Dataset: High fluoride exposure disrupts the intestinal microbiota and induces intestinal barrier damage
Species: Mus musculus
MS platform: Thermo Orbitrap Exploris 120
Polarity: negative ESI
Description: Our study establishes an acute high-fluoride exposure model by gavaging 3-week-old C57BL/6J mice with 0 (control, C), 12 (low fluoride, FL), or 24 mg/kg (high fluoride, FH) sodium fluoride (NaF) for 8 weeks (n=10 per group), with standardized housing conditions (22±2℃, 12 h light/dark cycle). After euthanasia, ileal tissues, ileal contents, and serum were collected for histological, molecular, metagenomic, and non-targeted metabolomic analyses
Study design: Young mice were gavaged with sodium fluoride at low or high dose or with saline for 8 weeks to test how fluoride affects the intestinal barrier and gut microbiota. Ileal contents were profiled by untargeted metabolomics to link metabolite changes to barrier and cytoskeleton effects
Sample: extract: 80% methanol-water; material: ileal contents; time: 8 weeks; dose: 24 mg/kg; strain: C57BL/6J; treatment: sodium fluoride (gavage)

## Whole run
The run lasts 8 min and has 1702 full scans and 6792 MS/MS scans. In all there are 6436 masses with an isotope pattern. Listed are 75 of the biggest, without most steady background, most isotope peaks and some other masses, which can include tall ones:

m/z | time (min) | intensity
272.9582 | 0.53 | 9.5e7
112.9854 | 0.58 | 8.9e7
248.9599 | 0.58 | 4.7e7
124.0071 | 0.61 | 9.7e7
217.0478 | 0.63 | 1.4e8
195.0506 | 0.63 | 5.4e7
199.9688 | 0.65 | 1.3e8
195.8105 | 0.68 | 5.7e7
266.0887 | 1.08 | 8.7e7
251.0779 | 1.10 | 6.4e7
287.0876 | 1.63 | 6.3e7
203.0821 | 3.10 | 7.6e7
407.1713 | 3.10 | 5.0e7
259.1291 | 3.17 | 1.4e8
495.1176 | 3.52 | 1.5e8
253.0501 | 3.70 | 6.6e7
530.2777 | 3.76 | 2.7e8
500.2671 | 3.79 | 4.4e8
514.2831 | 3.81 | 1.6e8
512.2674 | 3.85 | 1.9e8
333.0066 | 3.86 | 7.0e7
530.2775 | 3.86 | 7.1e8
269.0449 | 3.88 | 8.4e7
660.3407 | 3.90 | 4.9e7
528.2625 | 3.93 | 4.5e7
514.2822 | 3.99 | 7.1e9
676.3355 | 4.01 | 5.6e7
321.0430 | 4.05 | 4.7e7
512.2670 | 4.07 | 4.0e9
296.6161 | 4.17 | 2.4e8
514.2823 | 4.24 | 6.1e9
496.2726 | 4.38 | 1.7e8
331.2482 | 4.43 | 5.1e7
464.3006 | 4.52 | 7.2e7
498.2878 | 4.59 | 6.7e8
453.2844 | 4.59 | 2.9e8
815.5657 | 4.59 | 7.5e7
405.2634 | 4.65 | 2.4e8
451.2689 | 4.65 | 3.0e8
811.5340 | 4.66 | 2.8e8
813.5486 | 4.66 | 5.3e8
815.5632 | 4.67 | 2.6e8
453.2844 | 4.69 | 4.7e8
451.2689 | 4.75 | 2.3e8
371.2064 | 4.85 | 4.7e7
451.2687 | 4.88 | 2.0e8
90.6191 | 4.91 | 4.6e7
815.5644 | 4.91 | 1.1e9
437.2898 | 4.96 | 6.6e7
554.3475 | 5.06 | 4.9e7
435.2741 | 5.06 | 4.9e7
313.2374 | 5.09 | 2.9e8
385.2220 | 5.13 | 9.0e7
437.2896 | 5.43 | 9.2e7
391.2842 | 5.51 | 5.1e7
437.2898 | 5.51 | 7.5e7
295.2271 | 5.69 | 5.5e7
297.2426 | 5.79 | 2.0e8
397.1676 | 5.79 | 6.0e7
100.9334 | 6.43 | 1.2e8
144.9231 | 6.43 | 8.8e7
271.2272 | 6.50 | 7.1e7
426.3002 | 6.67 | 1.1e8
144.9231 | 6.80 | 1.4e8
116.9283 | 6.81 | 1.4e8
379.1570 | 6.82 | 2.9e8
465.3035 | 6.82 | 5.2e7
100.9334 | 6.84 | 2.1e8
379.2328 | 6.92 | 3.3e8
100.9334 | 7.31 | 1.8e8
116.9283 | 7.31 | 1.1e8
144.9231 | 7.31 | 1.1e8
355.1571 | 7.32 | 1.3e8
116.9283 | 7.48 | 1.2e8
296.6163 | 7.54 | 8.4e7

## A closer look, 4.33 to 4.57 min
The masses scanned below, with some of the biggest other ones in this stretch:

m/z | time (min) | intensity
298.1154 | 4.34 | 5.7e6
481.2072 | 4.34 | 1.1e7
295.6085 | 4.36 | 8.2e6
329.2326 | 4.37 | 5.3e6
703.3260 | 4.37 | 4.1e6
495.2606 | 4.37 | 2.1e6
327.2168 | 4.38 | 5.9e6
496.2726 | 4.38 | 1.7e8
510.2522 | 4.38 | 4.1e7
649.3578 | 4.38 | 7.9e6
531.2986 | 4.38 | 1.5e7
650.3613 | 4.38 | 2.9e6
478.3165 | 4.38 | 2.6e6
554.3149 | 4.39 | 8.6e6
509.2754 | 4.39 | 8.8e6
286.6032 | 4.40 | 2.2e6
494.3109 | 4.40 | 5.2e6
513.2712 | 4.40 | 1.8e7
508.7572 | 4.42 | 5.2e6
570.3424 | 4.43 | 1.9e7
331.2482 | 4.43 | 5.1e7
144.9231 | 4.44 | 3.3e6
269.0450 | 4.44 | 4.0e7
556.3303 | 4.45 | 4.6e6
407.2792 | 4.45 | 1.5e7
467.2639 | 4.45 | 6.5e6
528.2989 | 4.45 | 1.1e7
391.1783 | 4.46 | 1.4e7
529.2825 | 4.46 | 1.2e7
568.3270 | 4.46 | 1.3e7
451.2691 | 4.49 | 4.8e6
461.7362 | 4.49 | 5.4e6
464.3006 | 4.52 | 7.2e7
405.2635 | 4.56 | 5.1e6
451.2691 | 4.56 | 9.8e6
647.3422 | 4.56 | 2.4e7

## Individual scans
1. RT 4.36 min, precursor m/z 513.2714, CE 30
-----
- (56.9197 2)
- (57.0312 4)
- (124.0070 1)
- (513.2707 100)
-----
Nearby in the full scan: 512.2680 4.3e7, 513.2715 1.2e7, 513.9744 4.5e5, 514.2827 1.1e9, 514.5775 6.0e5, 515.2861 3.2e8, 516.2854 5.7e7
Best ion formula, uncertain: C26H41O10-. This ion alone may not settle the call.

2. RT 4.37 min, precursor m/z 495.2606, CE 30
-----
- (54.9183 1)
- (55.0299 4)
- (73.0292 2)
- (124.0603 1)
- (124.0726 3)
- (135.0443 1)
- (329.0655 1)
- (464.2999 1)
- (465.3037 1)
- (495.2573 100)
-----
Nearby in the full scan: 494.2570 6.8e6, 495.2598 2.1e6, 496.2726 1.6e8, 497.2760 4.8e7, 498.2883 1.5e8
Tentative formulas, best first: C27H35N4O5- 0.08. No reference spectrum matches.

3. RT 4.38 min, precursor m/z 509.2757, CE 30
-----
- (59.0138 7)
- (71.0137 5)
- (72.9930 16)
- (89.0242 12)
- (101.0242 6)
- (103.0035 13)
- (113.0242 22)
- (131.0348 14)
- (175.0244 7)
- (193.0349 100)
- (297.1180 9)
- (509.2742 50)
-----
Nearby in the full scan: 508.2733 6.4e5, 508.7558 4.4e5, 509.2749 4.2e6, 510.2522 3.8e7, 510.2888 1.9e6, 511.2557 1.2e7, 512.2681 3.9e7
Tentative formulas, best first: C27H41O9- 0.32. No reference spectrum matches.

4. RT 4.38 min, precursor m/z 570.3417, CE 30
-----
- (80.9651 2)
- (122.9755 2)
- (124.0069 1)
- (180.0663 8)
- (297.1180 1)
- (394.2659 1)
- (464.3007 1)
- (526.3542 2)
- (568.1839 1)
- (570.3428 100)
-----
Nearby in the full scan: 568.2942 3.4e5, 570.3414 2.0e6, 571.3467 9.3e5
Likely Tyr-CA, CC(CCC(=O)NC(Cc1ccc(O)cc1)C(=O)O)C1CCC2C3C(O)CC4CC(O)CCC4(C)C3CC(O)C12C or a close isomer (C33H49NO7, [M-H]-). Estimated probability 0.83. Likely class: Steroids and steroid derivatives.
Structure candidates for C33H49NO7 [M-H]-, most likely first: Tyr-CA, CC(CCC(=O)NC(Cc1ccc(O)cc1)C(=O)O)C1CCC2C3C(O)CC4CC(O)CCC4(C)C3CC(O)C12C 0.10; Tyr-aMCA, CC(CCC(=O)NC(Cc1ccc(O)cc1)C(=O)O)C1CCC2C3C(O)C(O)C4CC(O)CCC4(C)C3CCC12C (in silico) 0.05; CC(CCC(=O)NC(Cc1ccc(O)cc1)C(=O)O)C1C(O)CC2C3C(O)CC4CC(O)CCC4(C)C3CCC21C (in silico) 0.03; other 0.82
Peak formulas, by exact mass: 180.0663 C9H10NO3-; 464.3007 C26H42NO6-; 526.3542 C32H48NO5- loss of CO2; 570.3428 C33H48NO7- (precursor)

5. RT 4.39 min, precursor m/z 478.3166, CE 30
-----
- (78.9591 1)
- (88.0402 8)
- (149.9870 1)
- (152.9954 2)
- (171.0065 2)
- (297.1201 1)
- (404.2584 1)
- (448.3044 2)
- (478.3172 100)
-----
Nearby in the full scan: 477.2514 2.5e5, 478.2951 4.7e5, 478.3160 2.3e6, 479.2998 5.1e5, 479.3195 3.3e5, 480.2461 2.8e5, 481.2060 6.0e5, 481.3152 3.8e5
[M-H]- of C27H45NO6; a weak lead is Ala-CA, CC(NC(=O)CCC(C)C1CCC2C3C(O)CC4CC(O)CCC4(C)C3CC(O)C12C)C(=O)O or something close to it.

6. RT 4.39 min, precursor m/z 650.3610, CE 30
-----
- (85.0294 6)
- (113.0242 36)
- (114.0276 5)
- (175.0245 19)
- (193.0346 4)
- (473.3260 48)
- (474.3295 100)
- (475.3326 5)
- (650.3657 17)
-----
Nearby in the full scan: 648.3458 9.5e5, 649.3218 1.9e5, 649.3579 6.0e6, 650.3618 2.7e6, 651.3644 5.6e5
C35H53O11-; most likely C35H54O11 as [M-H]-. No structure assigned. What was isolated is the M+1 isotope of that ion. Estimated probability 0.89.

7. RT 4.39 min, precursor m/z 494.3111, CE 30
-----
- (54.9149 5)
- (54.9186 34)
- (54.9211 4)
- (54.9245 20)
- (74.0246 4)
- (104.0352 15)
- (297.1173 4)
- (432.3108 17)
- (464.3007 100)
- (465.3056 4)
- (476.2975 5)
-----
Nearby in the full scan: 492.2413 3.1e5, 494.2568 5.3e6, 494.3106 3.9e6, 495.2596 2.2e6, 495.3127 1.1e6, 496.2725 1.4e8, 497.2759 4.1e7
Likely Ser-CA, CC(CCC(=O)NC(CO)C(=O)O)C1CCC2C3C(O)CC4CC(O)CCC4(C)C3CC(O)C12C or a close isomer (C27H45NO7, [M-H]-). Estimated probability 0.88. Likely class: Steroids and steroid derivatives. The spectrum may be mixed.
Peak formulas, by exact mass: 74.0246 C2H4NO2-; 104.0352 C3H6NO3-; 432.3108 C26H42NO4- loss of CH2O3; 464.3007 C26H42NO6- loss of CH2O

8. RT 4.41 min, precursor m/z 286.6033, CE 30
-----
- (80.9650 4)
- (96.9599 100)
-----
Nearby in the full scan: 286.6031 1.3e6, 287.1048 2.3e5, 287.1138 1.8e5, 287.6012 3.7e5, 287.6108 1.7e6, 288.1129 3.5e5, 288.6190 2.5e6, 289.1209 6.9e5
Reads as inorganic or metal-containing ion. Estimated probability 0.80.

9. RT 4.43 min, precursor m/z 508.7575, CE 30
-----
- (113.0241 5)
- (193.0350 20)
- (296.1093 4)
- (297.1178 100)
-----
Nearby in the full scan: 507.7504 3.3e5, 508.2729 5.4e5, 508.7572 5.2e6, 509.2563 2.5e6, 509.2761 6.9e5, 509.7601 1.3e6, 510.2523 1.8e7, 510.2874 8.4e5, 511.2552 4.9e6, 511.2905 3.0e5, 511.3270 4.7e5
Reads as multiply charged ion. This ion alone may not settle the call. Estimated probability 0.90.

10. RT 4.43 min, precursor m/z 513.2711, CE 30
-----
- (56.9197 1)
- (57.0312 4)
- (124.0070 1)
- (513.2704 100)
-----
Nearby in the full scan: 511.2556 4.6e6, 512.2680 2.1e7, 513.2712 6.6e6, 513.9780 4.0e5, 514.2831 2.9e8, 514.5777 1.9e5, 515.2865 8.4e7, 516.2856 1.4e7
Best ion formula, uncertain: C26H41O10-. This ion alone may not settle the call.

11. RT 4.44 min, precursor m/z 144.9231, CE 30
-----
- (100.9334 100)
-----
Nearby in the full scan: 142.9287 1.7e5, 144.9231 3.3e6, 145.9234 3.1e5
Reads as inorganic or metal-containing ion. This scan alone may not settle the call. Estimated probability 0.78.

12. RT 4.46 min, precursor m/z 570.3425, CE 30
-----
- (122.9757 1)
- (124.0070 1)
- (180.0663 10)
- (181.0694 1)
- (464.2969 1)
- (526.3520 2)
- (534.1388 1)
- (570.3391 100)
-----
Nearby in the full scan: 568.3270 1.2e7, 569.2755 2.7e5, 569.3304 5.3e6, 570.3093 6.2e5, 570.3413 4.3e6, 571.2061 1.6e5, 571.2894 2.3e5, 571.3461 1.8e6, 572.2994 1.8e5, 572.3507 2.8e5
Likely Tyr-CA, CC(CCC(=O)NC(Cc1ccc(O)cc1)C(=O)O)C1CCC2C3C(O)CC4CC(O)CCC4(C)C3CC(O)C12C or a close isomer (C33H49NO7, [M-H]-). Estimated probability 0.90. Likely class: Steroids and steroid derivatives. This scan alone may not settle the call.
Structure candidates for C33H49NO7 [M-H]-, most likely first: Tyr-CA, CC(CCC(=O)NC(Cc1ccc(O)cc1)C(=O)O)C1CCC2C3C(O)CC4CC(O)CCC4(C)C3CC(O)C12C 0.15; Tyr-aMCA, CC(CCC(=O)NC(Cc1ccc(O)cc1)C(=O)O)C1CCC2C3C(O)C(O)C4CC(O)CCC4(C)C3CCC12C (in silico) 0.03; other 0.82
Peak formulas, by exact mass: 180.0663 C9H10NO3-; 526.3520 C32H48NO5- loss of CO2; 570.3391 C33H48NO7- (precursor)

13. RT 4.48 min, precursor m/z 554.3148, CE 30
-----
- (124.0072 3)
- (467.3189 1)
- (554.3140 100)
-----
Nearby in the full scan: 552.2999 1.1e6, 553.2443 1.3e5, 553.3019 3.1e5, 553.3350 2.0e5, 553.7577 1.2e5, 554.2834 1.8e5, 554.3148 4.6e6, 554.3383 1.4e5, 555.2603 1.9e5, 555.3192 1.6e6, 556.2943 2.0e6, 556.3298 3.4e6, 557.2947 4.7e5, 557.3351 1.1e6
C29H48NO7S-; most likely C29H49NO7S as [M-H]-. No structure assigned. This scan alone may not settle the call. Estimated probability 0.77.
Peak formulas, by exact mass: 124.0072 C2H6NO3S-; 467.3189 C27H47O4S- loss of C2HNO3; 554.3140 C29H48NO7S- (precursor)

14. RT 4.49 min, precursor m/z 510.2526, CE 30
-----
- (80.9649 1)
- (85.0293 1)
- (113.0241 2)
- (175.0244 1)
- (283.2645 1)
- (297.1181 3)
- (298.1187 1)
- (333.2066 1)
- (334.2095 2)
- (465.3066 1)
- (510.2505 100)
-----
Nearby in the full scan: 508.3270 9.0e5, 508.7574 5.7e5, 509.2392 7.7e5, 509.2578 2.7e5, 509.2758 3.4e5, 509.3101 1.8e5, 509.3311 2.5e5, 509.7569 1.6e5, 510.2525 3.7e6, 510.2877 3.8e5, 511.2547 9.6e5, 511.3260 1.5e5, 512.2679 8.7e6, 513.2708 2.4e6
No formula scored well. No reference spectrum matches.

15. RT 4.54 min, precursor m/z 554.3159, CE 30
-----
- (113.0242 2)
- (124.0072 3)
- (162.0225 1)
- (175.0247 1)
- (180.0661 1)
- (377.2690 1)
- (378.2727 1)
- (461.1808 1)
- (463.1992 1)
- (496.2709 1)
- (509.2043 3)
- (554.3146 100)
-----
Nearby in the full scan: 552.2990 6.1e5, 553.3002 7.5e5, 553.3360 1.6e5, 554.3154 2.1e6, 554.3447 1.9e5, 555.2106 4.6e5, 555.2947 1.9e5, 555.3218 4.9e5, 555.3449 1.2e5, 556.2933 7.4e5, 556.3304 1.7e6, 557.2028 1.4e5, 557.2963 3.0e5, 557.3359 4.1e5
C29H48NO7S-; most likely C29H49NO7S as [M-H]-. No structure assigned. This scan alone may not settle the call. Estimated probability 0.77.
Peak formulas, by exact mass: 113.0242 C5H5O3-; 124.0072 C2H6NO3S-; 162.0225 C5H8NO3S-; 175.0247 C6H7O6-; 180.0661 C9H10NO3-; 377.2690 C23H37O4-; 554.3146 C29H48NO7S- (precursor)

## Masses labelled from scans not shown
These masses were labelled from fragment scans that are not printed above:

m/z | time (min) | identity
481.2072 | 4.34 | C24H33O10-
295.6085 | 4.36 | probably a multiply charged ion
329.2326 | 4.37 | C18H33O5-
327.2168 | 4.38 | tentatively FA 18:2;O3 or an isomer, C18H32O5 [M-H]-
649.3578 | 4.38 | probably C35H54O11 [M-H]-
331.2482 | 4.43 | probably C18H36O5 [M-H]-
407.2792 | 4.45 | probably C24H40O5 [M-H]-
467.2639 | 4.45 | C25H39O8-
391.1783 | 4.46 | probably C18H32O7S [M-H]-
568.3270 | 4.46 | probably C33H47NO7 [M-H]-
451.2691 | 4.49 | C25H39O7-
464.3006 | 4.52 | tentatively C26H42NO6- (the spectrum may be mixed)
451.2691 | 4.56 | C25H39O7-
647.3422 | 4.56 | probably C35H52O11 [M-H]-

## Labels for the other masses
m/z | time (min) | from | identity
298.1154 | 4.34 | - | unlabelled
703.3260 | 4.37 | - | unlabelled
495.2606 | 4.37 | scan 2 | unlabelled
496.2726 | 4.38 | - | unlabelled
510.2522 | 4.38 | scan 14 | unlabelled
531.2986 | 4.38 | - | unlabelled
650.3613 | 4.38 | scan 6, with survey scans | probably an isotope peak of 649.3578
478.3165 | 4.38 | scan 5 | tentatively Ala-CA or an isomer, C27H45NO6 [M-H]-
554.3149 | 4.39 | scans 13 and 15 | probably C29H49NO7S [M-H]-
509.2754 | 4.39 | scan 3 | unlabelled
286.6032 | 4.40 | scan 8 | probably an inorganic or metal-containing ion
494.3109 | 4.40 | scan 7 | likely Ser-CA or an isomer, C27H45NO7 [M-H]- (the spectrum may be mixed)
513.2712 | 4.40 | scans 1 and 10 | tentatively C26H41O10-
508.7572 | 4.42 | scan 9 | probably a multiply charged ion
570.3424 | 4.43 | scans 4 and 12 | likely Tyr-CA or an isomer, C33H49NO7 [M-H]-
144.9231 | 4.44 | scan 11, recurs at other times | probably an inorganic or metal-containing ion (perhaps background, or a peak's tail)
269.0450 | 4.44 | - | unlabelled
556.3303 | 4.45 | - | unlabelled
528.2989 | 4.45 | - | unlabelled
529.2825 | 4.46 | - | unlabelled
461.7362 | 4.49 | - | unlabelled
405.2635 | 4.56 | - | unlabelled